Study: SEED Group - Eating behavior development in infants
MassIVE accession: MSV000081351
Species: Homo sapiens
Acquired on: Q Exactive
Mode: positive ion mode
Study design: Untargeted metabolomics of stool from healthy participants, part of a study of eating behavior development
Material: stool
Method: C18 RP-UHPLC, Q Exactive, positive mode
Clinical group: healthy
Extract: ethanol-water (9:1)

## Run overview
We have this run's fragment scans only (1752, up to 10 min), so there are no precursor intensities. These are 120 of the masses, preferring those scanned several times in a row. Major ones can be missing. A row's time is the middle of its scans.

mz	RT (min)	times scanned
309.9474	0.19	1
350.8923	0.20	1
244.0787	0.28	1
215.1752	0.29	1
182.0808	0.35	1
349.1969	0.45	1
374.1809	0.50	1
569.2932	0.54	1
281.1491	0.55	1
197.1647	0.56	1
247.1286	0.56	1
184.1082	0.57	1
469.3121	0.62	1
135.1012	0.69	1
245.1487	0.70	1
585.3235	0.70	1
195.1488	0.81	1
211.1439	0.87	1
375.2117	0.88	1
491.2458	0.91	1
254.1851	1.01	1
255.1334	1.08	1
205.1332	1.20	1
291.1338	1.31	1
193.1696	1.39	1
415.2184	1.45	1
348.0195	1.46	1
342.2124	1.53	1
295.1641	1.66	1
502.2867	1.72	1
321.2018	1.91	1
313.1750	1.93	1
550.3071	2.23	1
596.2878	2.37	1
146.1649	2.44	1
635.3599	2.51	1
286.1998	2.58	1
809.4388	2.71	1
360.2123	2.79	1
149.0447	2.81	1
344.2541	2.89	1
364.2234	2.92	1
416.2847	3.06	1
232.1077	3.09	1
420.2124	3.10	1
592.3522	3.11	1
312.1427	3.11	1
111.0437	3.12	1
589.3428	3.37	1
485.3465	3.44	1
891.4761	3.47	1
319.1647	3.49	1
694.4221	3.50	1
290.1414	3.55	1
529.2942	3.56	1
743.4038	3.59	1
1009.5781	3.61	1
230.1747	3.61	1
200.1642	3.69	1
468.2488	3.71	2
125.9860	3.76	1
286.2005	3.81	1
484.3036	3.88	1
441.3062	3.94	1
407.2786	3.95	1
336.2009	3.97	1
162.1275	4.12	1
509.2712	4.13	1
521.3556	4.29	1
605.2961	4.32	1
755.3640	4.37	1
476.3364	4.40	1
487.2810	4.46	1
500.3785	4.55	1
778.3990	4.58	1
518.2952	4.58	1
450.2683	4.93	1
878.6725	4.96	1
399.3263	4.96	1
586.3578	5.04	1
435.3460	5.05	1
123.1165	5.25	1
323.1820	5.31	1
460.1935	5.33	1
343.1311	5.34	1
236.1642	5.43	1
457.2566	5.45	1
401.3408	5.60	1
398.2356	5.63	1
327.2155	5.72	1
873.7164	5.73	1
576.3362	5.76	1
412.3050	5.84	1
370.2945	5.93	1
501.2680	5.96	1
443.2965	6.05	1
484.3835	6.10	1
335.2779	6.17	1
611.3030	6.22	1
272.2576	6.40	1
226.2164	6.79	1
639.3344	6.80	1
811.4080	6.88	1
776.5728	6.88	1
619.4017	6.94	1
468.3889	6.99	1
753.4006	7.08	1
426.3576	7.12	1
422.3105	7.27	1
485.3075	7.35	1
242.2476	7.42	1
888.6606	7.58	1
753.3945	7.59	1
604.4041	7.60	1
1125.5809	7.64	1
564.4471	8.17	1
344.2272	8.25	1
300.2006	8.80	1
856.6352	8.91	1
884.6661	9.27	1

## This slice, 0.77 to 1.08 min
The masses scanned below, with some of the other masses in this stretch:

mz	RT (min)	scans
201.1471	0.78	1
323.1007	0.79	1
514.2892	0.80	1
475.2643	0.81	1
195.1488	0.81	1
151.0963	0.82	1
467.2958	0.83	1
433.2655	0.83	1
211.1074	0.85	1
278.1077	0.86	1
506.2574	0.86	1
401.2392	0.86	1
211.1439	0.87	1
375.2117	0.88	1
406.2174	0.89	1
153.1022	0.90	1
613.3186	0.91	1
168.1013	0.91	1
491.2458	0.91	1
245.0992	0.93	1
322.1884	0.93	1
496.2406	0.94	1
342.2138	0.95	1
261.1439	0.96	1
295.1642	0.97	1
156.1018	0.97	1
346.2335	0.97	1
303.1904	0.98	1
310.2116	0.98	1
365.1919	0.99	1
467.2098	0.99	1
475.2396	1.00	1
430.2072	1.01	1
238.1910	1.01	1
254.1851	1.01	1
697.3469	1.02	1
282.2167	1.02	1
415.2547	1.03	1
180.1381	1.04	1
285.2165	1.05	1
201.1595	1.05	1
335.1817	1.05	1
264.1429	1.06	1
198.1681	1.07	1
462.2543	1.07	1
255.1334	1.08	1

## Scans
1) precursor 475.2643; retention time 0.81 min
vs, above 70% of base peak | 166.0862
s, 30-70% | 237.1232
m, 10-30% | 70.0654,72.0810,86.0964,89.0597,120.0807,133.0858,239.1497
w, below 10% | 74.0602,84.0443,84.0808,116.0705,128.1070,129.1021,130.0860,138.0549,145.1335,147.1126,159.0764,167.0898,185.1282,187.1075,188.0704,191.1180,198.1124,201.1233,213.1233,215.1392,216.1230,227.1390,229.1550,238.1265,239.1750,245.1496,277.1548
Ion formula probably C22H39N2O9+. Estimated probability 0.54.
Assigned peaks: 245.1496 = C11H21N2O4+; 239.1497 = C10H23O6+; 237.1232 = C12H17N2O3+; 227.1390 = C11H19N2O3+; 216.1230 = C10H18NO4+; 191.1180 = C11H15N2O+; 188.0704 = C11H10NO2+; 166.0862 = C9H12NO2+; 133.0858 = C6H13O3+; 129.1021 = C6H13N2O+; 120.0807 = C8H10N+; 116.0705 = C5H10NO2+; 89.0597 = C4H9O2+; 86.0964 = C5H12N+; 84.0808 = C5H10N+; 72.0810 = C4H10N+; 70.0654 = C4H8N+

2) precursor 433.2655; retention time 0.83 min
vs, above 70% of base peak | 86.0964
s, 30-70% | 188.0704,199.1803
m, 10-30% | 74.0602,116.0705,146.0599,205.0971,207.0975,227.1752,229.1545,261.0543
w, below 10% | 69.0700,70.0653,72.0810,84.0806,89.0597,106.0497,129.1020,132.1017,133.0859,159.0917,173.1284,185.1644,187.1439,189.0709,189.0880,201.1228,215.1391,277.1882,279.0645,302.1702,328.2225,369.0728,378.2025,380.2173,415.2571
Ion C19H37N4O7+, likely [M+H]+ of C19H36N4O7; structure open. Estimated probability 0.97. Likely class: Polypeptides.
Assigned peaks: 229.1545 = C11H21N2O3+; 227.1752 = C12H23N2O2+; 207.0975 = C7H15N2O5+; 205.0971 = C11H13N2O2+; 199.1803 = C11H23N2O+; 188.0704 = C11H10NO2+; 146.0599 = C9H8NO+; 116.0705 = C5H10NO2+; 89.0597 = C4H9O2+; 86.0964 = C5H12N+; 84.0806 = C5H10N+; 74.0602 = C3H8NO+; 72.0810 = C4H10N+; 70.0653 = C4H8N+

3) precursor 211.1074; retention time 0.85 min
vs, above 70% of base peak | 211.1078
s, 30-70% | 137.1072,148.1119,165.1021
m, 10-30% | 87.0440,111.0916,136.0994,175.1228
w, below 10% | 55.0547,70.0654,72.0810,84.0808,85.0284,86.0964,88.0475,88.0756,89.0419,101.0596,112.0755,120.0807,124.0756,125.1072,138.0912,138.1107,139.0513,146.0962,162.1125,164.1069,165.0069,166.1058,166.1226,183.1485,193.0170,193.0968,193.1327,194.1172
Ion C10H15N2O3+, likely [M+H]+ of C10H14N2O3; structure open. Estimated probability 0.85.
Assigned peaks: 211.1078 = C10H15N2O3+ precursor; 193.0968 = C10H13N2O2+ loss of H2O; 165.1021 = C9H13N2O+ loss of CH2O2; 137.1072 = C8H13N2+ loss of C2H2O3; 136.0994 = C8H12N2+•; 125.1072 = C7H13N2+ loss of C3H2O3; 124.0756 = C7H10NO+ loss of C3H5NO2; 120.0807 = C8H10N+ loss of C2H5NO3; 111.0916 = C6H11N2+ loss of C4H4O3; 101.0596 = C5H9O2+ loss of C5H6N2O; 87.0440 = C4H7O2+ loss of C6H8N2O; 86.0964 = C5H12N+ loss of C5H3NO3; 84.0808 = C5H10N+ loss of C5H5NO3; 72.0810 = C4H10N+ loss of C6H5NO3; 70.0654 = C4H8N+ loss of C6H7NO3; 55.0547 = C4H7+ loss of C6H8N2O3

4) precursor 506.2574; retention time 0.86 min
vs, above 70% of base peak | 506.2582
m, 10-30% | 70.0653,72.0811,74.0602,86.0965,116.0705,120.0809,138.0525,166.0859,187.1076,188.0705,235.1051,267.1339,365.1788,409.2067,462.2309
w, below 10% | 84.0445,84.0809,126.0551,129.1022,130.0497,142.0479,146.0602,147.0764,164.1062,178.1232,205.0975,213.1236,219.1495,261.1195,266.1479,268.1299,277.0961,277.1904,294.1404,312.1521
Ion C22H37N5NaO7+, likely [M+Na]+ of C22H37N5O7; structure open. Estimated probability 0.97.
Assigned peaks: 506.2582 = C22H37N5NaO7+ precursor; 462.2309 = C20H33N5NaO6+ loss of C2H4O; 365.1788 = C15H26N4NaO5+ loss of C7H11NO2; 294.1404 = C9H20N5O6+; 277.1904 = C16H25N2O2+; 277.0961 = C17H13N2O2+; 267.1339 = C13H19N2O4+; 266.1479 = C11H21N3NaO3+; 261.1195 = C9H17N4O5+; 235.1051 = C10H16N2NaO3+; 219.1495 = C13H19N2O+; 213.1236 = C10H17N2O3+; 205.0975 = C11H13N2O2+; 188.0705 = C11H10NO2+; 187.1076 = C8H15N2O3+; 178.1232 = C11H16NO+; 166.0859 = C9H12NO2+; 164.1062 = C10H14NO+; 147.0764 = C5H11N2O3+; 146.0602 = C9H8NO+; 142.0479 = C4H9NNaO3+; 138.0525 = C5H9NNaO2+; 130.0497 = C5H8NO3+; 129.1022 = C6H13N2O+; 126.0551 = C6H8NO2+; 120.0809 = C8H10N+; 116.0705 = C5H10NO2+; 86.0965 = C5H12N+; 84.0809 = C5H10N+; 84.0445 = C4H6NO+; 74.0602 = C3H8NO+; 72.0811 = C4H10N+; 70.0653 = C4H8N+

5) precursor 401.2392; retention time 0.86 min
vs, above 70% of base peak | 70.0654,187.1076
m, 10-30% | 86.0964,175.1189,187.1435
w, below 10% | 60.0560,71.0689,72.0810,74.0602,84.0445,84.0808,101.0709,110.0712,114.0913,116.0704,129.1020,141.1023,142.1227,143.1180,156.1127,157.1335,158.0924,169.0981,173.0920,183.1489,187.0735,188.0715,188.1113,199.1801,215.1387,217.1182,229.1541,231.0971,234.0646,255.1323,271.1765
Ion C18H33N4O6+, likely [M+H]+ of C18H32N4O6; structure open. Estimated probability 0.96. Likely class: Polypeptides.
Assigned peaks: 231.0971 = C9H15N2O5+ loss of C9H18N2O; 217.1182 = C9H17N2O4+ loss of C9H16N2O2; 215.1387 = C10H19N2O3+ loss of C8H14N2O3; 187.1435 = C9H19N2O2+; 187.1076 = C8H15N2O3+; 175.1189 = C6H15N4O2+; 158.0924 = C6H12N3O2+; 116.0704 = C5H10NO2+; 101.0709 = C4H9N2O+; 86.0964 = C5H12N+; 72.0810 = C4H10N+; 70.0654 = C4H8N+
Candidates for C18H32N4O6 [M+H]+, with the chance of each: CCC(C)C(NC(=O)C(N)C(C)O)C(=O)N1CCCC1C(=O)NC(C)C(=O)O (in silico), p=0.08; CC(C)CC(NC(=O)C(N)C(C)O)C(=O)N1CCCC1C(=O)NC(C)C(=O)O (in silico), p=0.06; other, p=0.86

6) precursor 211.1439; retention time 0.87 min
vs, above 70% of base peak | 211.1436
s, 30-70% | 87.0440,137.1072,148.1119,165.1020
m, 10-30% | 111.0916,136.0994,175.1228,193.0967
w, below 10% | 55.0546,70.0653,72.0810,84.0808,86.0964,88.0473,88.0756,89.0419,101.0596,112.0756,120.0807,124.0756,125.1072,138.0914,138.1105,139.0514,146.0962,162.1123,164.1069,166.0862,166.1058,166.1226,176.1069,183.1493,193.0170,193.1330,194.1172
Composition C11H19N2O2+; not identified further. Estimated probability 0.98.
Assigned peaks: 211.1436 = C11H19N2O2+ precursor; 194.1172 = C11H16NO2+ loss of NH3; 193.1330 = C11H17N2O+ loss of H2O; 183.1493 = C10H19N2O+ loss of CO; 175.1228 = C11H15N2+ loss of 2 H2O; 166.1226 = C10H16NO+ loss of CH3NO; 166.0862 = C9H12NO2+ loss of C2H7N; 165.1020 = C9H13N2O+ loss of C2H6O; 164.1069 = C10H14NO+ loss of CH5NO; 148.1119 = C10H14N+ loss of CH5NO2; 146.0962 = C10H12N+; 138.0914 = C8H12NO+ loss of C3H7NO; 137.1072 = C8H13N2+ loss of C3H6O2; 136.0994 = C8H12N2+•; 125.1072 = C7H13N2+ loss of C4H6O2; 124.0756 = C7H10NO+ loss of C4H9NO; 120.0807 = C8H10N+ loss of C3H9NO2; 111.0916 = C6H11N2+ loss of C5H8O2; 101.0596 = C5H9O2+ loss of C6H10N2; 87.0440 = C4H7O2+ loss of C7H12N2; 86.0964 = C5H12N+ loss of C6H7NO2; 84.0808 = C5H10N+ loss of C6H9NO2; 72.0810 = C4H10N+ loss of C7H9NO2; 70.0653 = C4H8N+ loss of C7H11NO2; 55.0546 = C4H7+ loss of C7H12N2O2

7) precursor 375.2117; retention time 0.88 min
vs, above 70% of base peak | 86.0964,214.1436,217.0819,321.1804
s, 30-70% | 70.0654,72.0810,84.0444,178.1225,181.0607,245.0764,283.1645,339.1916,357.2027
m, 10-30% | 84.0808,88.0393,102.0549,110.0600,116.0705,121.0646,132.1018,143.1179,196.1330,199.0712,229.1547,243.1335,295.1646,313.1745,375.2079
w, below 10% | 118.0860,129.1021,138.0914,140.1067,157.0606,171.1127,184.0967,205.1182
Ion formula probably C17H31N2O7+. Estimated probability 0.52.
Assigned peaks: 375.2079 = C17H31N2O7+ precursor; 357.2027 = C17H29N2O6+ loss of H2O; 339.1916 = C17H27N2O5+ loss of 2 H2O; 321.1804 = C17H25N2O4+ loss of 3 H2O; 313.1745 = C15H25N2O5+ loss of C2H6O2; 295.1646 = C15H23N2O4+; 283.1645 = C14H23N2O4+ loss of C3H8O3; 245.0764 = C9H13N2O6+ loss of C8H18O; 243.1335 = C11H19N2O4+ loss of C6H12O3; 229.1547 = C11H21N2O3+ loss of C6H10O4; 217.0819 = C8H13N2O5+ loss of C9H18O2; 214.1436 = C11H20NO3+ loss of C6H11NO4; 205.1182 = C8H17N2O4+ loss of C9H14O3; 199.0712 = C8H11N2O4+ loss of C9H20O3; 196.1330 = C11H18NO2+ loss of C6H13NO5; 184.0967 = C9H14NO3+ loss of C8H17NO4; 181.0607 = C8H9N2O3+; 178.1225 = C11H16NO+ loss of C6H15NO6; 171.1127 = C8H15N2O2+; 157.0606 = C6H9N2O3+; 143.1179 = C7H15N2O+; 140.1067 = C8H14NO+; 138.0914 = C8H12NO+; 132.1018 = C6H14NO2+; 129.1021 = C6H13N2O+; 121.0646 = C8H9O+; 118.0860 = C5H12NO2+; 116.0705 = C5H10NO2+; 110.0600 = C6H8NO+; 102.0549 = C4H8NO2+; 88.0393 = C3H6NO2+; 86.0964 = C5H12N+; 84.0808 = C5H10N+; 84.0444 = C4H6NO+; 72.0810 = C4H10N+; 70.0654 = C4H8N+

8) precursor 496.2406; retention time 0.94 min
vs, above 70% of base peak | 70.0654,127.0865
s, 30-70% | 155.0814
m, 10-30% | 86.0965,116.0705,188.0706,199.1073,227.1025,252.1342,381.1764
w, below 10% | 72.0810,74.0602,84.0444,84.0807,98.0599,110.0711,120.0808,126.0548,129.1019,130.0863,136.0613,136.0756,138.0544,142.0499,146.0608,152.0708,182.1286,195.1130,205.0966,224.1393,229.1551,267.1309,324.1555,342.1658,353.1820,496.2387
Ion C22H34N5O8+, likely [M+H]+ of C22H33N5O8; structure open. Estimated probability 0.95. Likely class: Polypeptides.
Assigned peaks: 496.2387 = C22H34N5O8+ precursor; 381.1764 = C17H25N4O6+ loss of C5H9NO2; 353.1820 = C16H25N4O5+ loss of C6H9NO3; 342.1658 = C15H24N3O6+ loss of C7H10N2O2; 252.1342 = C12H18N3O3+; 229.1551 = C11H21N2O3+; 227.1025 = C10H15N2O4+; 199.1073 = C9H15N2O3+; 195.1130 = C10H15N2O2+; 188.0706 = C11H10NO2+; 155.0814 = C7H11N2O2+; 136.0756 = C8H10NO+; 129.1019 = C6H13N2O+; 127.0865 = C6H11N2O+; 126.0548 = C6H8NO2+; 120.0808 = C8H10N+; 116.0705 = C5H10NO2+; 110.0711 = C5H8N3+; 86.0965 = C5H12N+; 72.0810 = C4H10N+; 70.0654 = C4H8N+
Candidates for C22H33N5O8 [M+H]+, with the chance of each: NCC(=O)N1CCCC1C(=O)N1CCCC1C(=O)NC(CCC(=O)O)C(=O)N1CCCC1C(=O)O (in silico), p=0.20; other, p=0.80

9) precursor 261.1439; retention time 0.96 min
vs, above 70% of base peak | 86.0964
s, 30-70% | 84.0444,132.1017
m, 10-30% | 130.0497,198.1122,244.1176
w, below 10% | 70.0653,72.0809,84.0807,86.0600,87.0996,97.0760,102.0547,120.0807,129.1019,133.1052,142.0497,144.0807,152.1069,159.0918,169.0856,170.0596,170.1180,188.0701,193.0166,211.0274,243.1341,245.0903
gamma-Glutamylleucine, C11H20N2O5, [M+H]+, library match (level 2). SMILES CC(C)CC(NC(=O)CCC(N)C(=O)O)C(=O)O No standard was run, so an isomer is possible.
Assigned peaks: 244.1176 = C11H18NO5+ loss of NH3; 243.1341 = C11H19N2O4+ loss of H2O; 198.1122 = C10H16NO3+ loss of CH5NO2; 170.1180 = C9H16NO2+ loss of C2H5NO3; 169.0856 = C9H13O3+ loss of C2H8N2O2; 152.1069 = C9H14NO+ loss of C2H7NO4; 142.0497 = C6H8NO3+ loss of C5H13NO2; 132.1017 = C6H14NO2+ loss of C5H7NO3; 130.0497 = C5H8NO3+ loss of C6H13NO2; 102.0547 = C4H8NO2+ loss of C7H13NO3; 86.0964 = C5H12N+ loss of C6H9NO5; 86.0600 = C4H8NO+ loss of C7H13NO4; 84.0444 = C4H6NO+ loss of C7H15NO4

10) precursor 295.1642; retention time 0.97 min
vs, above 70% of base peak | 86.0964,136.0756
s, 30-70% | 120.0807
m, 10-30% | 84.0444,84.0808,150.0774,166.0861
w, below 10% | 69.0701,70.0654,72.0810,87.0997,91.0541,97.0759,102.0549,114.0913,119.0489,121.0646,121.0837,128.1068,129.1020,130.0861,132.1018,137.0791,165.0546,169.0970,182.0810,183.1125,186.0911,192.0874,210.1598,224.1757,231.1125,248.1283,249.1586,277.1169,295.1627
Level 3: C15H22N2O4 | [M+H]+ | H-Tyr-Leu-OH or isomer | CC(C)CC(NC(=O)C(N)Cc1ccc(O)cc1)C(=O)O.
Assigned peaks: 295.1627 = C15H23N2O4+ precursor; 249.1586 = C14H21N2O2+ loss of CH2O2; 166.0861 = C9H12NO2+ loss of C6H11NO2; 136.0756 = C8H10NO+ loss of C7H13NO3; 132.1018 = C6H14NO2+ loss of C9H9NO2; 130.0861 = C6H12NO2+ loss of C9H11NO2; 129.1020 = C6H13N2O+ loss of C9H10O3; 121.0646 = C8H9O+ loss of C7H14N2O3; 120.0807 = C8H10N+ loss of C7H13NO4; 119.0489 = C8H7O+ loss of C7H16N2O3; 91.0541 = C7H7+; 86.0964 = C5H12N+; 84.0808 = C5H10N+; 84.0444 = C4H6NO+; 72.0810 = C4H10N+; 70.0654 = C4H8N+

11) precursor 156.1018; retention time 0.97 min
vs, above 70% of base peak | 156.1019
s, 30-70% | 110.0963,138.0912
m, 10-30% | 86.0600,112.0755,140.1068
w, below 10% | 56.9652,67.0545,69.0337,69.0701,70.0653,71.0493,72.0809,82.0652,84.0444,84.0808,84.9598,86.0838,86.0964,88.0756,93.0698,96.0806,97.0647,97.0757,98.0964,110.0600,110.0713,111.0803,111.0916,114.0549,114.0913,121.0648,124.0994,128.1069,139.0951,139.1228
Ion C8H14NO2+, likely [M+H]+ of C8H13NO2; structure open. Estimated probability 0.76.
Assigned peaks: 156.1019 = C8H14NO2+ precursor; 138.0912 = C8H12NO+ loss of H2O; 128.1069 = C7H14NO+ loss of CO; 114.0913 = C6H12NO+ loss of C2H2O; 114.0549 = C5H8NO2+ loss of C3H6; 112.0755 = C6H10NO+ loss of C2H4O; 110.0963 = C7H12N+ loss of CH2O2; 110.0600 = C6H8NO+ loss of C2H6O; 98.0964 = C6H12N+ loss of C2H2O2; 97.0647 = C6H9O+ loss of C2H5NO; 96.0806 = C6H10N+ loss of C2H4O2; 93.0698 = C7H9+ loss of CH5NO2; 86.0964 = C5H12N+ loss of C3H2O2; 86.0600 = C4H8NO+ loss of C4H6O; 72.0809 = C4H10N+ loss of C4H4O2; 70.0653 = C4H8N+ loss of C4H6O2; 69.0701 = C5H9+ loss of C3H5NO2; 69.0337 = C4H5O+ loss of C4H9NO

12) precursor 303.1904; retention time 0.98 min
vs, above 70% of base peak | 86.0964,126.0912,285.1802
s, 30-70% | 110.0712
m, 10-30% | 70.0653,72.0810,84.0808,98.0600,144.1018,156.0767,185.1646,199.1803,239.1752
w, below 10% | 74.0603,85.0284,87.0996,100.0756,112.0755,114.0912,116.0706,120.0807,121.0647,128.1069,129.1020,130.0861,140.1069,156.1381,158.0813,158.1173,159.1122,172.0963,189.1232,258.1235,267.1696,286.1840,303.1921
Ion C14H27N2O5+, likely [M+H]+ of C14H26N2O5; structure open. Estimated probability 0.90.
Assigned peaks: 303.1921 = C14H27N2O5+ precursor; 285.1802 = C14H25N2O4+ loss of H2O; 267.1696 = C14H23N2O3+ loss of 2 H2O; 239.1752 = C13H23N2O2+ loss of CH2O2 + H2O; 199.1803 = C11H23N2O+ loss of C3H4O4; 189.1232 = C8H17N2O3+ loss of C6H10O2; 185.1646 = C10H21N2O+ loss of C4H6O4; 172.0963 = C8H14NO3+ loss of C6H13NO2; 159.1122 = C7H15N2O2+ loss of C7H12O3; 158.1173 = C8H16NO2+ loss of C6H11NO3; 158.0813 = C7H12NO3+ loss of C7H15NO2; 156.1381 = C9H18NO+ loss of C5H9NO4; 144.1018 = C7H14NO2+ loss of C7H13NO3; 140.1069 = C8H14NO+ loss of C6H13NO4; 130.0861 = C6H12NO2+ loss of C8H15NO3; 129.1020 = C6H13N2O+ loss of C8H14O4; 128.1069 = C7H14NO+ loss of C7H13NO4; 126.0912 = C7H12NO+ loss of C7H15NO4; 121.0647 = C8H9O+; 120.0807 = C8H10N+; 116.0706 = C5H10NO2+ loss of C9H17NO3; 114.0912 = C6H12NO+ loss of C8H15NO4; 100.0756 = C5H10NO+; 98.0600 = C5H8NO+; 86.0964 = C5H12N+; 85.0284 = C4H5O2+; 84.0808 = C5H10N+; 74.0603 = C3H8NO+; 72.0810 = C4H10N+; 70.0653 = C4H8N+

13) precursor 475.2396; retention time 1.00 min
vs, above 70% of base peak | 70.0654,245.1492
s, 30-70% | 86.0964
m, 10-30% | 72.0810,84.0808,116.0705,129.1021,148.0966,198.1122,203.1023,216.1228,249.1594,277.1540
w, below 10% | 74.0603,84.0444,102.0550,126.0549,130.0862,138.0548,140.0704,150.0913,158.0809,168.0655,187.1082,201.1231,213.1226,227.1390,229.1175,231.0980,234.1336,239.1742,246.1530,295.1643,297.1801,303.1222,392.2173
Ion C20H35N4O9+, likely [M+H]+ of C20H34N4O9; structure open. Estimated probability 0.94.
Assigned peaks: 303.1222 = C17H19O5+; 297.1801 = C15H25N2O4+ loss of C5H10N2O5; 295.1643 = C15H23N2O4+ loss of C5H12N2O5; 277.1540 = C15H21N2O3+ loss of C5H14N2O6; 249.1594 = C14H21N2O2+; 245.1492 = C11H21N2O4+; 239.1742 = C13H23N2O2+; 234.1336 = C10H20NO5+; 231.0980 = C9H15N2O5+; 229.1175 = C10H17N2O4+; 227.1390 = C11H19N2O3+; 216.1228 = C10H18NO4+; 213.1226 = C10H17N2O3+; 203.1023 = C8H15N2O4+; 201.1231 = C9H17N2O3+; 198.1122 = C10H16NO3+; 187.1082 = C8H15N2O3+; 168.0655 = C8H10NO3+; 158.0809 = C7H12NO3+; 150.0913 = C9H12NO+; 148.0966 = C6H14NO3+; 140.0704 = C7H10NO2+; 138.0548 = C7H8NO2+; 130.0862 = C6H12NO2+; 129.1021 = C6H13N2O+; 126.0549 = C6H8NO2+; 116.0705 = C5H10NO2+; 102.0550 = C4H8NO2+; 86.0964 = C5H12N+; 84.0808 = C5H10N+; 84.0444 = C4H6NO+; 74.0603 = C3H8NO+; 72.0810 = C4H10N+; 70.0654 = C4H8N+

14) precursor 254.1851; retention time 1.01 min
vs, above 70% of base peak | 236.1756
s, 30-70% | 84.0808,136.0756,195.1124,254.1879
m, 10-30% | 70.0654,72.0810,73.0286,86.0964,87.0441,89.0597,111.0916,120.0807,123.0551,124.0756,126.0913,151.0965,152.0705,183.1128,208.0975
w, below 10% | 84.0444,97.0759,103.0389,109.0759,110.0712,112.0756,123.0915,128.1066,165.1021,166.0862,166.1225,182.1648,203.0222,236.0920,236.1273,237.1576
Level 4: C13H23N3O2 | [M+H]+.
Assigned peaks: 254.1879 = C13H24N3O2+ precursor; 236.1756 = C13H22N3O+ loss of H2O; 195.1124 = C10H15N2O2+ loss of C3H9N; 183.1128 = C9H15N2O2+ loss of C4H9N; 182.1648 = C10H20N3+ loss of C3H4O2; 166.1225 = C10H16NO+ loss of C3H8N2O; 166.0862 = C9H12NO2+ loss of C4H12N2; 165.1021 = C9H13N2O+ loss of C4H11NO; 152.0705 = C8H10NO2+ loss of C5H14N2; 136.0756 = C8H10NO+ loss of C5H14N2O; 128.1066 = C7H14NO+ loss of C6H10N2O; 126.0913 = C7H12NO+ loss of C6H12N2O; 124.0756 = C7H10NO+ loss of C6H14N2O; 123.0915 = C7H11N2+ loss of C6H13NO2; 123.0551 = C6H7N2O+ loss of C7H17NO; 120.0807 = C8H10N+ loss of C5H14N2O2; 112.0756 = C6H10NO+ loss of C7H14N2O; 111.0916 = C6H11N2+ loss of C7H13NO2; 110.0712 = C5H8N3+ loss of C8H16O2; 109.0759 = C6H9N2+ loss of C7H15NO2; 97.0759 = C5H9N2+ loss of C8H15NO2; 87.0441 = C4H7O2+ loss of C9H17N3; 86.0964 = C5H12N+ loss of C8H12N2O2; 84.0808 = C5H10N+ loss of C8H14N2O2; 84.0444 = C4H6NO+ loss of C9H18N2O; 73.0286 = C3H5O2+ loss of C10H19N3; 72.0810 = C4H10N+ loss of C9H14N2O2; 70.0654 = C4H8N+ loss of C9H16N2O2

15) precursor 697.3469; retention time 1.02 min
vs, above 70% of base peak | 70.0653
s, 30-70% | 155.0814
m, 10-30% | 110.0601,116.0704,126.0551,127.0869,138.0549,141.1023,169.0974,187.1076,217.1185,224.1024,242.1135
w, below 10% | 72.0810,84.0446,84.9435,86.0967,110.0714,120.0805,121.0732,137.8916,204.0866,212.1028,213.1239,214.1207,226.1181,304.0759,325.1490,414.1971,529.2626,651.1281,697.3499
Small ions: 169.0974 C8H13N2O2+, 155.0814 C7H11N2O2+, 141.1023 C7H13N2O+, 138.0549 C7H8NO2+, 127.0869 C6H11N2O+, 126.0551 C6H8NO2+, 116.0704 C5H10NO2+, 110.0601 C6H8NO+, 86.0967 C5H12N+, 84.0446 C4H6NO+, 72.0810 C4H10N+, 70.0653 C4H8N+. Often a marker: 70.0653 (proline immonium); isomers are possible.

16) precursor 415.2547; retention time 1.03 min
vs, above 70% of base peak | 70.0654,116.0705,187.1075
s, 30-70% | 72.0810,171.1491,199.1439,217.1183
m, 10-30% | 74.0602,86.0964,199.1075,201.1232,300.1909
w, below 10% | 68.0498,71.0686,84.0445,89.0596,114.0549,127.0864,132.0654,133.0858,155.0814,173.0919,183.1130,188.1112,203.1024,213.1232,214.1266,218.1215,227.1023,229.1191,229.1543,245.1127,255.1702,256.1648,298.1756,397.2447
Ion C19H35N4O6+, likely [M+H]+ of C19H34N4O6; structure open. Estimated probability 0.99.
Assigned peaks: 397.2447 = C19H33N4O5+ loss of H2O; 300.1909 = C14H26N3O4+ loss of C5H9NO2; 298.1756 = C14H24N3O4+ loss of C5H11NO2; 245.1127 = C10H17N2O5+ loss of C9H18N2O; 229.1543 = C11H21N2O3+ loss of C8H14N2O3; 227.1023 = C10H15N2O4+ loss of C9H20N2O2; 217.1183 = C9H17N2O4+ loss of C10H18N2O2; 213.1232 = C10H17N2O3+; 203.1024 = C8H15N2O4+; 201.1232 = C9H17N2O3+; 199.1439 = C10H19N2O2+; 199.1075 = C9H15N2O3+; 187.1075 = C8H15N2O3+; 173.0919 = C7H13N2O3+; 171.1491 = C9H19N2O+; 116.0705 = C5H10NO2+; 114.0549 = C5H8NO2+; 89.0596 = C4H9O2+; 86.0964 = C5H12N+; 74.0602 = C3H8NO+; 72.0810 = C4H10N+; 70.0654 = C4H8N+

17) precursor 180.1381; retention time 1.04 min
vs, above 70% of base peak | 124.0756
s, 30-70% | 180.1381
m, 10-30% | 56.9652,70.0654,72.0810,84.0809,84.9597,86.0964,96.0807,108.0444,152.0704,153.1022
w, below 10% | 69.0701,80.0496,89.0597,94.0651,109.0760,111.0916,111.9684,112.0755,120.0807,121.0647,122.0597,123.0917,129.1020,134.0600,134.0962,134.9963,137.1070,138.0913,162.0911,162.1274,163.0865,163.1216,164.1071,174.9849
Composition C11H18NO+; not identified further. Estimated probability 0.99.
Assigned peaks: 180.1381 = C11H18NO+ precursor; 164.1071 = C10H14NO+ loss of CH4; 162.1274 = C11H16N+ loss of H2O; 134.0962 = C9H12N+ loss of C2H6O; 124.0756 = C7H10NO+ loss of C4H8; 121.0647 = C8H9O+ loss of C3H9N; 120.0807 = C8H10N+ loss of C3H8O; 112.0755 = C6H10NO+ loss of C5H8; 108.0444 = C6H6NO+ loss of C5H12; 96.0807 = C6H10N+ loss of C5H8O; 94.0651 = C6H8N+ loss of C5H10O; 86.0964 = C5H12N+ loss of C6H6O; 84.0809 = C5H10N+ loss of C6H8O; 80.0496 = C5H6N+ loss of C6H12O; 72.0810 = C4H10N+ loss of C7H8O; 70.0654 = C4H8N+ loss of C7H10O; 69.0701 = C5H9+ loss of C6H9NO

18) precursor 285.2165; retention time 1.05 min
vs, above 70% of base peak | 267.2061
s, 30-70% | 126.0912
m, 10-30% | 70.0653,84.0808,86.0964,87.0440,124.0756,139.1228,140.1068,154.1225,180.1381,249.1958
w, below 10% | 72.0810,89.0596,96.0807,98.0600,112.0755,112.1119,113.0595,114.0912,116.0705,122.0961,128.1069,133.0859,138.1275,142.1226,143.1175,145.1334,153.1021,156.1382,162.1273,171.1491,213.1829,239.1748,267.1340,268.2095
Ion C15H29N2O3+, likely [M+H]+ of C15H28N2O3; structure open. Estimated probability 0.82.
Assigned peaks: 267.2061 = C15H27N2O2+ loss of H2O; 249.1958 = C15H25N2O+ loss of 2 H2O; 239.1748 = C13H23N2O2+ loss of C2H6O; 180.1381 = C11H18NO+ loss of C4H11NO2; 171.1491 = C9H19N2O+ loss of C6H10O2; 156.1382 = C9H18NO+ loss of C6H11NO2; 154.1225 = C9H16NO+ loss of C6H13NO2; 145.1334 = C7H17N2O+ loss of C8H12O2; 142.1226 = C8H16NO+ loss of C7H13NO2; 140.1068 = C8H14NO+ loss of C7H15NO2; 139.1228 = C8H15N2+ loss of C7H14O3; 138.1275 = C9H16N+ loss of C6H13NO3; 128.1069 = C7H14NO+ loss of C8H15NO2; 126.0912 = C7H12NO+ loss of C8H17NO2; 124.0756 = C7H10NO+ loss of C8H19NO2; 116.0705 = C5H10NO2+ loss of C10H19NO; 114.0912 = C6H12NO+ loss of C9H17NO2; 113.0595 = C6H9O2+ loss of C9H20N2O; 98.0600 = C5H8NO+ loss of C10H21NO2; 96.0807 = C6H10N+ loss of C9H19NO3; 87.0440 = C4H7O2+ loss of C11H22N2O; 86.0964 = C5H12N+ loss of C10H17NO3; 84.0808 = C5H10N+; 72.0810 = C4H10N+; 70.0653 = C4H8N+

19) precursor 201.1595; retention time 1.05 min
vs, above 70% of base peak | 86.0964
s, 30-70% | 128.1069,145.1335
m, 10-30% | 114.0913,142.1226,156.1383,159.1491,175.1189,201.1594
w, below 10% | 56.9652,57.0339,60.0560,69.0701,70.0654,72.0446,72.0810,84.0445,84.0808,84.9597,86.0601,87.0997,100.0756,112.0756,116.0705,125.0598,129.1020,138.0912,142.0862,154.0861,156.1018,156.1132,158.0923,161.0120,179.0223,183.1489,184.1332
C10H20N2O2, [M+H]+: CCC(=O)NCCCCCNC(C)=O or an isomer (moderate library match).
Assigned peaks: 201.1594 = C10H21N2O2+ precursor; 184.1332 = C10H18NO2+ loss of NH3; 183.1489 = C10H19N2O+ loss of H2O; 159.1491 = C8H19N2O+ loss of C2H2O; 145.1335 = C7H17N2O+ loss of C3H4O; 142.1226 = C8H16NO+ loss of C2H5NO; 138.0912 = C8H12NO+; 129.1020 = C6H13N2O+ loss of C4H8O; 128.1069 = C7H14NO+ loss of C3H7NO; 116.0705 = C5H10NO2+ loss of C5H11N; 114.0913 = C6H12NO+ loss of C4H9NO; 86.0964 = C5H12N+ loss of C5H9NO2; 86.0601 = C4H8NO+ loss of C6H13NO; 84.0808 = C5H10N+ loss of C5H11NO2; 84.0445 = C4H6NO+ loss of C6H15NO; 72.0810 = C4H10N+ loss of C6H11NO2; 72.0446 = C3H6NO+ loss of C7H15NO; 70.0654 = C4H8N+ loss of C6H13NO2; 69.0701 = C5H9+ loss of C5H12N2O2; 57.0339 = C3H5O+ loss of C7H16N2O

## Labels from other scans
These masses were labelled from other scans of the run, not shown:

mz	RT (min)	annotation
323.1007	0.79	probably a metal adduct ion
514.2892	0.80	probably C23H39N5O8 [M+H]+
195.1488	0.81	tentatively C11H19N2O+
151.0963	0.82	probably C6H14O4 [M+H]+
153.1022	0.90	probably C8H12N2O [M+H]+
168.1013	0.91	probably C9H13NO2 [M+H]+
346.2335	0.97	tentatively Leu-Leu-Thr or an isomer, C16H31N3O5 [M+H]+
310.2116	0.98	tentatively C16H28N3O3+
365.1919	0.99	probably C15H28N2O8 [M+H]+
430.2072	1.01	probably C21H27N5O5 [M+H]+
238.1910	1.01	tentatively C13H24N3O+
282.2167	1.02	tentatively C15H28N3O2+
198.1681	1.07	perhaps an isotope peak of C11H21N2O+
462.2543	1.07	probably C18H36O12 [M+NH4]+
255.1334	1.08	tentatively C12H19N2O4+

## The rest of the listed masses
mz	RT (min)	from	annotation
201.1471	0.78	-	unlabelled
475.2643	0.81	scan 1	tentatively C22H39N2O9+
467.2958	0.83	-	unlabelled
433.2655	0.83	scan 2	probably C19H36N4O7 [M+H]+
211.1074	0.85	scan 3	probably C10H14N2O3 [M+H]+
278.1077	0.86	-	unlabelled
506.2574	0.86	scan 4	probably C22H37N5O7 [M+Na]+
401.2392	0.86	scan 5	probably C18H32N4O6 [M+H]+
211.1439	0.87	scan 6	C11H19N2O2+
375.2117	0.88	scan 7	tentatively C17H31N2O7+
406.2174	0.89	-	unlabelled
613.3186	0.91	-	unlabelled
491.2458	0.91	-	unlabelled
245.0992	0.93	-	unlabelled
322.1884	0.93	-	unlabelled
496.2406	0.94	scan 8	probably C22H33N5O8 [M+H]+
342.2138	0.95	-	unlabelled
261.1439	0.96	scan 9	putatively gamma-Glutamylleucine or an isomer, C11H20N2O5 [M+H]+
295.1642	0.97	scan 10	tentatively H-Tyr-Leu-OH or an isomer, C15H22N2O4 [M+H]+
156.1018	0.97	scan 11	probably C8H13NO2 [M+H]+
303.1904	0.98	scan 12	probably C14H26N2O5 [M+H]+
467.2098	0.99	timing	probably [M+Na]+ of the molecule that gives 462.2543 (C18H36O12)
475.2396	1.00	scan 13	probably C20H34N4O9 [M+H]+
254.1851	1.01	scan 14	probably C13H23N3O2 [M+H]+
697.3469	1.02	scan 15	unlabelled
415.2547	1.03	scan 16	probably C19H34N4O6 [M+H]+
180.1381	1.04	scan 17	C11H18NO+
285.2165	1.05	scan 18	probably C15H28N2O3 [M+H]+
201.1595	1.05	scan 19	tentatively CCC(=O)NCCCCCNC(C)=O or an isomer, C10H20N2O2 [M+H]+
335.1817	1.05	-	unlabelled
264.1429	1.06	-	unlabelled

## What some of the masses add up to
- At 1.07 min, 2 masses probably come from one molecule, C18H36O12: 462.2543 [M+NH4]+ and 467.2098 [M+Na]+.